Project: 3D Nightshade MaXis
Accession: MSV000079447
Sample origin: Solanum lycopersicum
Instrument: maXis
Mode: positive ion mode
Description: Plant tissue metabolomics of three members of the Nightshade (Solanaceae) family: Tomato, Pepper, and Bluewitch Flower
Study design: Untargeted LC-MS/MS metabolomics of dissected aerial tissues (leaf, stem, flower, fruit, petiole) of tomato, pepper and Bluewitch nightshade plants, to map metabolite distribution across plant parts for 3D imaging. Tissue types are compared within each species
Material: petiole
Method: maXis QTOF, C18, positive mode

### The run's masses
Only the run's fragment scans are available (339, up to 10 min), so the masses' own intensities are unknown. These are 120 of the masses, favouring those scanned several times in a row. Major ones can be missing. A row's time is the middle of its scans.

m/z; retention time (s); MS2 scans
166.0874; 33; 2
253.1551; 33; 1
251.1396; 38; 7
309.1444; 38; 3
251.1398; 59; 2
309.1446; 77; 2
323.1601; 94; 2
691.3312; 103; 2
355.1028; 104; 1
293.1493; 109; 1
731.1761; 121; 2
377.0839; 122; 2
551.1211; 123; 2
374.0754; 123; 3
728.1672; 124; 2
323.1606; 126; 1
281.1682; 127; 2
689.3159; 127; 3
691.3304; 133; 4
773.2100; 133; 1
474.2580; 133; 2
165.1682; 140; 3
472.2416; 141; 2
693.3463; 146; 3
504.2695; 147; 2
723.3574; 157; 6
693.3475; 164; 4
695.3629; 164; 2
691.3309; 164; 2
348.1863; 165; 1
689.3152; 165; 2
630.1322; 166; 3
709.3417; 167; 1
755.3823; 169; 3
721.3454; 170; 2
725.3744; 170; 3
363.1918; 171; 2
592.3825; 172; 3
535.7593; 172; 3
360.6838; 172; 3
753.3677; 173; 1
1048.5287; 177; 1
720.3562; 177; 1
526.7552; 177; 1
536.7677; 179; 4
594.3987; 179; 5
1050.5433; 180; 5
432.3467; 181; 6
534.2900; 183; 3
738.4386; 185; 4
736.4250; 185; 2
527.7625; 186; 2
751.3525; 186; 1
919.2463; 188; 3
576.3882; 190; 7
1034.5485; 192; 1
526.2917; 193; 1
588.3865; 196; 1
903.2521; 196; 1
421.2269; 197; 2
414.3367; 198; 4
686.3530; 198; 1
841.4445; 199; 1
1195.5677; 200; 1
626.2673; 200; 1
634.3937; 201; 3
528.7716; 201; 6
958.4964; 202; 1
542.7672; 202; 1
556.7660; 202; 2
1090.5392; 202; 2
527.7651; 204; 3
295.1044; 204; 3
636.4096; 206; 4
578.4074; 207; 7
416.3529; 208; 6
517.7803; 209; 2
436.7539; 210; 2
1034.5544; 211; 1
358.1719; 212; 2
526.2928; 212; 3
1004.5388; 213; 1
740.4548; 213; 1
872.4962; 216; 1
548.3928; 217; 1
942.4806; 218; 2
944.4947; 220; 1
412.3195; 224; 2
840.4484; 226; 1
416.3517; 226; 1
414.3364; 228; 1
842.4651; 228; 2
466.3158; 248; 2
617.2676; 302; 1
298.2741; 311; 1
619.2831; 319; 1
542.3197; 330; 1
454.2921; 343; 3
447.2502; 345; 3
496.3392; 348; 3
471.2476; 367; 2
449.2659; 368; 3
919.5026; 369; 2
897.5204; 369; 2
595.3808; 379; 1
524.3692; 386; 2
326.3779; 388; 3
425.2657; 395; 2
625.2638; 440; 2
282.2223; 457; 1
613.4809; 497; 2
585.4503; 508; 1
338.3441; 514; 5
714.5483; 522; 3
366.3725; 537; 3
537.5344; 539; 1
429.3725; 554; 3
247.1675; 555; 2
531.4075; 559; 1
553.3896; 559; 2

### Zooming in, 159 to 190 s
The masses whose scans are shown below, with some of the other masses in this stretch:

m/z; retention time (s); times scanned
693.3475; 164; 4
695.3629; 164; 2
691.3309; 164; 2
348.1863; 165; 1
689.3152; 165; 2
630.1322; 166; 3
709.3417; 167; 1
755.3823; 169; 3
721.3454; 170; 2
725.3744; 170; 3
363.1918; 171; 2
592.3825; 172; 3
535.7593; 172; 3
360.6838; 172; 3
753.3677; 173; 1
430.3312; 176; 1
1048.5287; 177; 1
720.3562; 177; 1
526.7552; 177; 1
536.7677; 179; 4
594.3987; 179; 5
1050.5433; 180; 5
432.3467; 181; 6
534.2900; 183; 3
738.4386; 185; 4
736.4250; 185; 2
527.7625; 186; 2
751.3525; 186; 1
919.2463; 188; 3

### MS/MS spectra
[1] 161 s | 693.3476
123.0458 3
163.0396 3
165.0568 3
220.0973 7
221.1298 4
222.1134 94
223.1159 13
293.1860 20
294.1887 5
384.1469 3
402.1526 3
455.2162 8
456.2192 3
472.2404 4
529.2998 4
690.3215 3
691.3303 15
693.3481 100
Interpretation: Likely O=C(C=Cc1ccc(O)c(O)c1)NCCCN(CCCCNCCCNC(=O)CCc1ccc(O)c(O)c1)C(=O)CCc1ccc(O)c(O)c1 (C37H48N4O9, [M+H]+). Likely class: Phenols.
Assigned peaks: 693.3481 C37H49N4O9+ precursor | 293.1860 C16H25N2O3+ | 222.1134 C12H16NO3+ | 221.1298 C12H17N2O2+ | 220.0973 C12H14NO3+
Chance of each structure for C37H48N4O9 [M+H]+: 0.74 O=C(C=Cc1ccc(O)c(O)c1)NCCCN(CCCCNCCCNC(=O)CCc1ccc(O)c(O)c1)C(=O)CCc1ccc(O)c(O)c1 | 0.26 not listed

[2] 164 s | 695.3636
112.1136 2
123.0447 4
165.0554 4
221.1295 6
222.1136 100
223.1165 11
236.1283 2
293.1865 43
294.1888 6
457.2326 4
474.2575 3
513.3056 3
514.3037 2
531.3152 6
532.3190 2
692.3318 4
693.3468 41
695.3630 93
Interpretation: C37H51N4O9+; most likely C37H50N4O9 as [M+H]+. No structure assigned.
Assigned peaks: 695.3630 C37H51N4O9+ precursor | 293.1865 C16H25N2O3+ | 222.1136 C12H16NO3+ | 221.1295 C12H17N2O2+ | 165.0554 C9H9O3+ | 123.0447 C7H7O2+
Chance of each structure for C37H50N4O9 [M+H]+: 0.19 NCCCN(CCCCN(CCCNC(=O)CCc1ccc(O)c(O)c1)C(=O)CCc1ccc(O)c(O)c1)C(=O)CCc1ccc(O)c(O)c1 | 0.19 O=C(CCc1ccc(O)c(O)c1)NCCCNCCCCN(CCCNC(=O)CCc1ccc(O)c(O)c1)C(=O)CCc1ccc(O)c(O)c1 (in silico) | 0.62 not listed

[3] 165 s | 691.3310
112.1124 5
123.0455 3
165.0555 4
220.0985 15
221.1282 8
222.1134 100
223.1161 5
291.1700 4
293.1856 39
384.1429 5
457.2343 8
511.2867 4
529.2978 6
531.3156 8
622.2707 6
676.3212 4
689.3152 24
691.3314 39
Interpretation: Ion formula probably C37H47N4O9+.
Assigned peaks: 691.3314 C37H47N4O9+ precursor | 622.2707 C33H40N3O9+ (C4H7N lost) | 293.1856 C16H25N2O3+ | 291.1700 C16H23N2O3+ | 222.1134 C12H16NO3+ | 221.1282 C12H17N2O2+ | 220.0985 C12H14NO3+ | 165.0555 C9H9O3+ | 112.1124 C7H14N+
Chance of each structure for C37H46N4O9 [M+H]+: 0.15 O=C(C=Cc1ccc(O)c(O)c1)NCCCN(CCCCNCCCNC(=O)CCc1ccc(O)c(O)c1)C(=O)C=Cc1ccc(O)c(O)c1 (in silico) | 0.85 not listed

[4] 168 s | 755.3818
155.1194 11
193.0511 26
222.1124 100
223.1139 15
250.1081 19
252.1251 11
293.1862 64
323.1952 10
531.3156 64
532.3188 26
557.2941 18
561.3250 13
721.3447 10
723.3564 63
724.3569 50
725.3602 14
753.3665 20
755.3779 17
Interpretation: Mass differences fit CH4O to 723.3564. Formula: undetermined. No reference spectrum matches.

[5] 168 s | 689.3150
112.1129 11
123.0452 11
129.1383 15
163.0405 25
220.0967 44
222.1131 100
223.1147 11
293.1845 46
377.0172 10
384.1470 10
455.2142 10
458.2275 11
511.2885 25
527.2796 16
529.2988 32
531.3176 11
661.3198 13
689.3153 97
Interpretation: Mass differences fit CO to 661.3198. Low-mass fragments fit 129.1383 C7H17N2+, 123.0452 C7H7O2+, 112.1129 C7H14N+. Formula: undetermined. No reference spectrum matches.

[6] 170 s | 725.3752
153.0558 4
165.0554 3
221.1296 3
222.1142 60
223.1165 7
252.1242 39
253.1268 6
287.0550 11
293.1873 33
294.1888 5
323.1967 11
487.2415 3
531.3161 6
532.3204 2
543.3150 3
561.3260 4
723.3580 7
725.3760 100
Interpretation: Ion formula probably C38H53N4O10+.
Assigned peaks: 725.3760 C38H53N4O10+ precursor | 323.1967 C17H27N2O4+ | 293.1873 C16H25N2O3+ | 252.1242 C13H18NO4+ | 221.1296 C12H17N2O2+ | 165.0554 C9H9O3+ | 153.0558 C8H9O3+

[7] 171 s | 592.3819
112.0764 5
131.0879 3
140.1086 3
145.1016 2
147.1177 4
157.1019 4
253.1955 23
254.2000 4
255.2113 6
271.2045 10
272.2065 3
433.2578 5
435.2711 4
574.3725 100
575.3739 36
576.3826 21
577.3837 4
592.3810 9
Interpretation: C33H54NO8+; most likely C33H53NO8 as [M+H]+. No structure assigned.
Assigned peaks: 592.3810 C33H54NO8+ precursor | 574.3725 C33H52NO7+ (H2O lost) | 433.2578 C25H37O6+ (C8H17NO2 lost) | 271.2045 C19H27O+ | 255.2113 C19H27+ | 253.1955 C19H25+ | 147.1177 C11H15+ | 112.0764 C6H10NO+

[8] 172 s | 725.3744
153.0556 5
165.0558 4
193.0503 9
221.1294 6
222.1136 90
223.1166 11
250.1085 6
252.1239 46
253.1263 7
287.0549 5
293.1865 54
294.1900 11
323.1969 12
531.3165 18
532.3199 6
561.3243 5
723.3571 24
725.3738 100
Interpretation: Ion formula probably C38H53N4O10+.
Assigned peaks: 725.3738 C38H53N4O10+ precursor | 323.1969 C17H27N2O4+ | 293.1865 C16H25N2O3+ | 252.1239 C13H18NO4+ | 250.1085 C13H16NO4+ | 222.1136 C12H16NO3+ | 221.1294 C12H17N2O2+ | 165.0558 C9H9O3+ | 153.0556 C8H9O3+

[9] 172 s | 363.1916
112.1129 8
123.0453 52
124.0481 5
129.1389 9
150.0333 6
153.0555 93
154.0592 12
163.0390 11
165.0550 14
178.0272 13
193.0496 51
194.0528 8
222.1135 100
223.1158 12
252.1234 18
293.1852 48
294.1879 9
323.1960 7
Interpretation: Low-mass fragments fit 129.1389 C7H17N2+, 123.0453 C7H7O2+, 112.1129 C7H14N+. Tentative formulas, best first: C19H27N2O5+ 0.27. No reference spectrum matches.

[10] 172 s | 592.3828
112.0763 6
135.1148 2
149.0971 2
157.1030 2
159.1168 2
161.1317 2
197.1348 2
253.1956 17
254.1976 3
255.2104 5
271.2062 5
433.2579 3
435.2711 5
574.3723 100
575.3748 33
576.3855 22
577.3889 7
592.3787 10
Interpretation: C33H54NO8+; most likely C33H53NO8 as [M+H]+. No structure assigned.
Assigned peaks: 592.3787 C33H54NO8+ precursor | 574.3723 C33H52NO7+ (H2O lost) | 435.2711 C25H39O6+ (C8H15NO2 lost) | 271.2062 C19H27O+ | 255.2104 C19H27+ | 253.1956 C19H25+ | 112.0763 C6H10NO+

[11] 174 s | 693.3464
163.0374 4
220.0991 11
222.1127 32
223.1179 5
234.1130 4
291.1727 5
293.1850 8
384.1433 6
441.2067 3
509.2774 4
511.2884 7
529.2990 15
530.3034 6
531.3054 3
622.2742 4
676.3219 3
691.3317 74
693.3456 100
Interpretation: Ion formula probably C37H49N4O9+. This scan alone may not settle the call.

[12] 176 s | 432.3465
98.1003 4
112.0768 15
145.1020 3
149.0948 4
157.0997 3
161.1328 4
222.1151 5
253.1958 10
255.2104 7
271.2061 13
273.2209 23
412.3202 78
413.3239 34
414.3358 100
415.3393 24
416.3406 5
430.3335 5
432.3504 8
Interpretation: Composition C27H46NO3+; not identified further. Likely class: Steroids and steroid derivatives. Possibly formed in the source.
Assigned peaks: 432.3504 C27H46NO3+ precursor | 414.3358 C27H44NO2+ (H2O lost) | 273.2209 C19H29O+ (C8H17NO2 lost) | 271.2061 C19H27O+ (C8H19NO2 lost) | 255.2104 C19H27+ (C8H19NO3 lost) | 112.0768 C6H10NO+

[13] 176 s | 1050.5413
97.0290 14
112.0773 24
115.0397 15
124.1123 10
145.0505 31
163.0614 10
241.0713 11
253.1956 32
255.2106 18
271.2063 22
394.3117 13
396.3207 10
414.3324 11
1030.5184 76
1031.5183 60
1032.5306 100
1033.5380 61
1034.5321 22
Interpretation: C50H84NO22+; most likely C50H83NO22 as [M+H]+. No structure assigned. Likely class: Steroids and steroid derivatives.
Assigned peaks: 1032.5306 C50H82NO21+ (H2O lost) | 394.3117 C27H40NO+ | 271.2063 C19H27O+ | 255.2106 C19H27+ | 253.1956 C19H25+ | 241.0713 C11H13O6+ | 163.0614 C6H11O5+ | 145.0505 C6H9O4+ | 124.1123 C8H14N+ | 115.0397 C5H7O3+ | 97.0290 C5H5O2+
Chance of each structure for C50H83NO22 [M+H]+: 0.10 Lycoperoside H, CC1CNC2C(C)C3C(CC4C5CCC6CC(OC7OC(CO)C(OC8OC(CO)C(O)C(OC9OCC(O)C(O)C9O)C8OC8OC(CO)C(O)C(O)C8O)C(O)C7O)CCC6(C)C5CCC43C)OC2(O)C1 | 0.08 CC1CNC2(OC3CC4C5CCC6CC(OC7OC(CO)C(OC8OC(CO)C(O)C(OC9OCC(O)C(O)C9O)C8OC8OC(CO)C(O)C(O)C8O)C(O)C7O)CCC6(C)C5CCC4(C)C3C2C)C(O)C1 (in silico) | 0.04 CC1CCC2(CC3OC4C5CCC6CC(OC7OC(CO)C(OC8C(CO)OC(O)C(OOC9OC(CO)C(O)C(O)C9O)C8OC8CC(O)C(O)C(O)O8)C(O)C7O)CCC6(C)C5CCC4(C)C3C2C)NC1 | 0.78 not listed

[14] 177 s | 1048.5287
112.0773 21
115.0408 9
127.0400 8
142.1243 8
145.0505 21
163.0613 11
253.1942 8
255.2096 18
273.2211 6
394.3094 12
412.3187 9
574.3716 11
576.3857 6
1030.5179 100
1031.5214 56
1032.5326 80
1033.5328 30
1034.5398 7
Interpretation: C50H82NO22+; most likely C50H81NO22 as [M+H]+. No structure assigned.
Assigned peaks: 1030.5179 C50H80NO21+ (H2O lost) | 412.3187 C27H42NO2+ | 394.3094 C27H40NO+ | 273.2211 C19H29O+ | 255.2096 C19H27+ | 253.1942 C19H25+ | 163.0613 C6H11O5+ | 145.0505 C6H9O4+ | 127.0400 C6H7O3+

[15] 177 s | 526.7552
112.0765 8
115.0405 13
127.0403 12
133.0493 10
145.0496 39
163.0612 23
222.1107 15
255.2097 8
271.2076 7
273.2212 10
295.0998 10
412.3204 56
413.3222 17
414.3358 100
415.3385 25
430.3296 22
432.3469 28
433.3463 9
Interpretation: Low-mass fragments fit 112.0765 C6H10NO+. Formula: undetermined. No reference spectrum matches.

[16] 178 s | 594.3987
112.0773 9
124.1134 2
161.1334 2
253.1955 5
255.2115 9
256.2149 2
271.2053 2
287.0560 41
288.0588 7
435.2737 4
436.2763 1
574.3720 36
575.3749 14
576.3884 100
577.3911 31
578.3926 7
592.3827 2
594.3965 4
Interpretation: Ion formula probably C33H56NO8+.
Assigned peaks: 594.3965 C33H56NO8+ precursor | 576.3884 C33H54NO7+ (H2O lost) | 435.2737 C25H39O6+ (C8H17NO2 lost) | 287.0560 C15H11O6+ | 255.2115 C19H27+ | 253.1955 C19H25+

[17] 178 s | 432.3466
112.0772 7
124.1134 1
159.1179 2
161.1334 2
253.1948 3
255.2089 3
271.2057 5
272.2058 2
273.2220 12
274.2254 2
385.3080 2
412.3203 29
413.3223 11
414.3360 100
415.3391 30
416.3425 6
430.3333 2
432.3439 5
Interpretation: Composition C27H46NO3+; not identified further. Possibly formed in the source.
Assigned peaks: 432.3439 C27H46NO3+ precursor | 414.3360 C27H44NO2+ (H2O lost) | 273.2220 C19H29O+ (C8H17NO2 lost) | 271.2057 C19H27O+ (C8H19NO2 lost)

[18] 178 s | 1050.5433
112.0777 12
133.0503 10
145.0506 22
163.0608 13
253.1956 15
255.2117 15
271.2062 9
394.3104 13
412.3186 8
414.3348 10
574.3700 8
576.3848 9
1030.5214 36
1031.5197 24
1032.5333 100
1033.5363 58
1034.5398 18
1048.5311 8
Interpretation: C50H84NO22+; most likely C50H83NO22 as [M+H]+. No structure assigned. Likely class: Steroids and steroid derivatives.
Assigned peaks: 1032.5333 C50H82NO21+ (H2O lost) | 414.3348 C27H44NO2+ | 412.3186 C27H42NO2+ | 394.3104 C27H40NO+ | 271.2062 C19H27O+ | 255.2117 C19H27+ | 253.1956 C19H25+ | 163.0608 C6H11O5+ | 145.0506 C6H9O4+ | 133.0503 C5H9O4+
Chance of each structure for C50H83NO22 [M+H]+: 0.10 Lycoperoside H, CC1CNC2C(C)C3C(CC4C5CCC6CC(OC7OC(CO)C(OC8OC(CO)C(O)C(OC9OCC(O)C(O)C9O)C8OC8OC(CO)C(O)C(O)C8O)C(O)C7O)CCC6(C)C5CCC43C)OC2(O)C1 | 0.08 CC1CNC2(OC3CC4C5CCC6CC(OC7OC(CO)C(OC8OC(CO)C(O)C(OC9OCC(O)C(O)C9O)C8OC8OC(CO)C(O)C(O)C8O)C(O)C7O)CCC6(C)C5CCC4(C)C3C2C)C(O)C1 (in silico) | 0.04 CC1CCC2(CC3OC4C5CCC6CC(OC7OC(CO)C(OC8C(CO)OC(O)C(OOC9OC(CO)C(O)C(O)C9O)C8OC8CC(O)C(O)C(O)O8)C(O)C7O)CCC6(C)C5CCC4(C)C3C2C)NC1 | 0.78 not listed

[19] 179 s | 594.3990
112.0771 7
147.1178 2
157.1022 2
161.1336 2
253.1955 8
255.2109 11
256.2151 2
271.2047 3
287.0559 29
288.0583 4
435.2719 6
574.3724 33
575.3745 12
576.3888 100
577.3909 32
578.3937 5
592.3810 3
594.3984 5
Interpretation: Ion formula probably C33H56NO8+.
Assigned peaks: 594.3984 C33H56NO8+ precursor | 576.3888 C33H54NO7+ (H2O lost) | 435.2719 C25H39O6+ (C8H17NO2 lost) | 287.0559 C15H11O6+ | 255.2109 C19H27+ | 253.1955 C19H25+

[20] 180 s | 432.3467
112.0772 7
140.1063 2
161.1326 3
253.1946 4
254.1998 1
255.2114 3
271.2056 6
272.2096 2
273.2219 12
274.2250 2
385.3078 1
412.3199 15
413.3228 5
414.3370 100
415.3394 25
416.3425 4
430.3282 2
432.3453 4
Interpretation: Composition C27H46NO3+; not identified further. Likely class: Steroids and steroid derivatives. Possibly formed in the source.
Assigned peaks: 432.3453 C27H46NO3+ precursor | 414.3370 C27H44NO2+ (H2O lost) | 273.2219 C19H29O+ (C8H17NO2 lost) | 271.2056 C19H27O+ (C8H19NO2 lost)

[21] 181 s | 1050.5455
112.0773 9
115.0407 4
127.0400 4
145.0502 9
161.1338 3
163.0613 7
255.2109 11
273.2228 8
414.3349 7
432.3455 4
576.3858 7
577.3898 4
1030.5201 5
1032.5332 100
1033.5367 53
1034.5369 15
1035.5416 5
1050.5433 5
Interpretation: C50H84NO22+; most likely C50H83NO22 as [M+H]+. No structure assigned. Likely class: Steroids and steroid derivatives.
Assigned peaks: 1050.5433 C50H84NO22+ precursor | 1032.5332 C50H82NO21+ (H2O lost) | 414.3349 C27H44NO2+ | 273.2228 C19H29O+ | 255.2109 C19H27+ | 163.0613 C6H11O5+ | 145.0502 C6H9O4+
Chance of each structure for C50H83NO22 [M+H]+: 0.18 Lycoperoside H, CC1CNC2C(C)C3C(CC4C5CCC6CC(OC7OC(CO)C(OC8OC(CO)C(O)C(OC9OCC(O)C(O)C9O)C8OC8OC(CO)C(O)C(O)C8O)C(O)C7O)CCC6(C)C5CCC43C)OC2(O)C1 | 0.15 CC1CNC2(OC3CC4C5CCC6CC(OC7OC(CO)C(OC8OC(CO)C(O)C(OC9OCC(O)C(O)C9O)C8OC8OC(CO)C(O)C(O)C8O)C(O)C7O)CCC6(C)C5CCC4(C)C3C2C)C(O)C1 (in silico) | 0.67 not listed

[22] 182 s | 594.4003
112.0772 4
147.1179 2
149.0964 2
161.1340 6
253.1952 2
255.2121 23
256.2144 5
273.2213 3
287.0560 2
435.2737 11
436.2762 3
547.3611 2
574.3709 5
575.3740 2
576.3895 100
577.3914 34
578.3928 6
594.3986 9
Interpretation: C33H56NO8+; most likely C33H55NO8 as [M+H]+. No structure assigned.
Assigned peaks: 594.3986 C33H56NO8+ precursor | 576.3895 C33H54NO7+ (H2O lost) | 435.2737 C25H39O6+ (C8H17NO2 lost) | 255.2121 C19H27+
Chance of each structure for C33H55NO8 [M+H]+: 0.18 CC1CNC2(OC3CC4C5CCC6CC(OC7OC(CO)C(O)C(O)C7O)CCC6(C)C5CCC4(C)C3C2C)C(O)C1 (in silico) | 0.82 not listed

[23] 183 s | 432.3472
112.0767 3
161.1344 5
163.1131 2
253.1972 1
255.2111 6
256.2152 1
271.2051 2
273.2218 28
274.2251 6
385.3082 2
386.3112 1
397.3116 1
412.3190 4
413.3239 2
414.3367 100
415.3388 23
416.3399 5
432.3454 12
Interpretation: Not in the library, but it fragments like 22,26-Imino-5alpha-cholestan-3beta,16beta-diol (CC1CCC(C(C)C2C(O)CC3C4CCC5CC(O)CCC5(C)C4CCC32C)NC1) offset by +13.9793 = +O -H2. Likely C27H45NO3, observed as [M+H]+. Probably CH2 oxidized to a carbonyl; the site is not known. The formula is firmer than the structure.
Assigned peaks: 432.3454 C27H46NO3+ precursor | 414.3367 C27H44NO2+ (H2O lost) | 273.2218 C19H29O+ (C8H17NO2 lost) | 271.2051 C19H27O+ (C8H19NO2 lost) | 255.2111 C19H27+ (C8H19NO3 lost)

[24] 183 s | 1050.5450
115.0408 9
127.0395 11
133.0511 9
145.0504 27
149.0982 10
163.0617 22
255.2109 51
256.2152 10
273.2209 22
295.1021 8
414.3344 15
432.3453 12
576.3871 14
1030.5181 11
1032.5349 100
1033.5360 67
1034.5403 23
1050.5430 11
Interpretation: C50H84NO22+; most likely C50H83NO22 as [M+H]+. No structure assigned.
Assigned peaks: 1050.5430 C50H84NO22+ precursor | 1032.5349 C50H82NO21+ (H2O lost) | 432.3453 C27H46NO3+ | 414.3344 C27H44NO2+ | 295.1021 C11H19O9+ | 273.2209 C19H29O+ | 255.2109 C19H27+ | 145.0504 C6H9O4+ | 127.0395 C6H7O3+
Chance of each structure for C50H83NO22 [M+H]+: 0.18 Lycoperoside H, CC1CNC2C(C)C3C(CC4C5CCC6CC(OC7OC(CO)C(OC8OC(CO)C(O)C(OC9OCC(O)C(O)C9O)C8OC8OC(CO)C(O)C(O)C8O)C(O)C7O)CCC6(C)C5CCC43C)OC2(O)C1 | 0.15 CC1CNC2(OC3CC4C5CCC6CC(OC7OC(CO)C(OC8OC(CO)C(O)C(OC9OCC(O)C(O)C9O)C8OC8OC(CO)C(O)C(O)C8O)C(O)C7O)CCC6(C)C5CCC4(C)C3C2C)C(O)C1 (in silico) | 0.67 not listed

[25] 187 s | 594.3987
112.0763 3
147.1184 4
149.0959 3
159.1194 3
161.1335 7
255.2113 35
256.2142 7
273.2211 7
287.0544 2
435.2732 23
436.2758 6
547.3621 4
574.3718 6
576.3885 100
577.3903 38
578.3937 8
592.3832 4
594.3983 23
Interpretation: C33H56NO8+; most likely C33H55NO8 as [M+H]+. No structure assigned.
Assigned peaks: 594.3983 C33H56NO8+ precursor | 576.3885 C33H54NO7+ (H2O lost) | 435.2732 C25H39O6+ (C8H17NO2 lost) | 273.2211 C19H29O+ | 255.2113 C19H27+ | 161.1335 C12H17+
Chance of each structure for C33H55NO8 [M+H]+: 0.18 CC1CNC2(OC3CC4C5CCC6CC(OC7OC(CO)C(O)C(O)C7O)CCC6(C)C5CCC4(C)C3C2C)C(O)C1 (in silico) | 0.82 not listed

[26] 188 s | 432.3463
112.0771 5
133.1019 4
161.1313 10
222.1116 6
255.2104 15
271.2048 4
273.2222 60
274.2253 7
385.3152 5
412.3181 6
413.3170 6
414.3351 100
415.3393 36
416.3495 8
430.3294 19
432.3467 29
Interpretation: C27H46NO3+; most likely C27H45NO3 as [M+H]+. No structure assigned.
Assigned peaks: 432.3467 C27H46NO3+ precursor | 414.3351 C27H44NO2+ (H2O lost) | 273.2222 C19H29O+ (C8H17NO2 lost) | 255.2104 C19H27+ (C8H19NO3 lost) | 222.1116 C12H16NO3+ | 161.1313 C12H17+
Chance of each structure for C27H45NO3 [M+H]+: 0.09 CC1CNC2(OC3CC4C5CCC6CC(O)CCC6(C)C5CCC4(C)C3C2C)C(O)C1 | 0.04 CC1CNC2C(C)C3C(CC4C5CCC6CC(O)CCC6(C)C5CCC43C)OC2(O)C1 | 0.04 CC1CNC2(CC1O)OC1CC3C4CCC5CC(O)CCC5(C)C4CCC3(C)C1C2C | 0.83 not listed

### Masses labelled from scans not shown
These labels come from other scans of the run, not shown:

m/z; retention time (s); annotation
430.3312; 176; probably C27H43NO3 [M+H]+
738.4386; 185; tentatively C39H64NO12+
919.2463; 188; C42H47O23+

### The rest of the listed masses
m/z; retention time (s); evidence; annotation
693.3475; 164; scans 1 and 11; likely O=C(C=Cc1ccc(O)c(O)c1)NCCCN(CCCCNCCCNC(=O)CCc1ccc(O)c(O)c1)C(=O)CCc1ccc(O)c(O)c1, C37H48N4O9 [M+H]+
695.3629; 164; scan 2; probably C37H50N4O9 [M+H]+
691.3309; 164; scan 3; tentatively C37H47N4O9+
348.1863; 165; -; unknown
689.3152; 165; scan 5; unknown
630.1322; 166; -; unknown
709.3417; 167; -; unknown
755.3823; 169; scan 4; unknown
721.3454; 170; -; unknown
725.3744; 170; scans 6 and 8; tentatively C38H53N4O10+
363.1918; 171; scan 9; unknown
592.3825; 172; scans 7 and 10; probably C33H53NO8 [M+H]+
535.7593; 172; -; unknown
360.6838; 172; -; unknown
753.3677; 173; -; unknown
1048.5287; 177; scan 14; probably C50H81NO22 [M+H]+
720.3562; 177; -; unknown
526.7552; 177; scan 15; unknown
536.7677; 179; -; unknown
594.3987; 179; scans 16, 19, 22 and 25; probably C33H55NO8 [M+H]+
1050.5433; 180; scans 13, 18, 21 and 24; probably C50H83NO22 [M+H]+
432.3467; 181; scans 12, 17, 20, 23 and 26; probably C27H45NO3 [M+H]+
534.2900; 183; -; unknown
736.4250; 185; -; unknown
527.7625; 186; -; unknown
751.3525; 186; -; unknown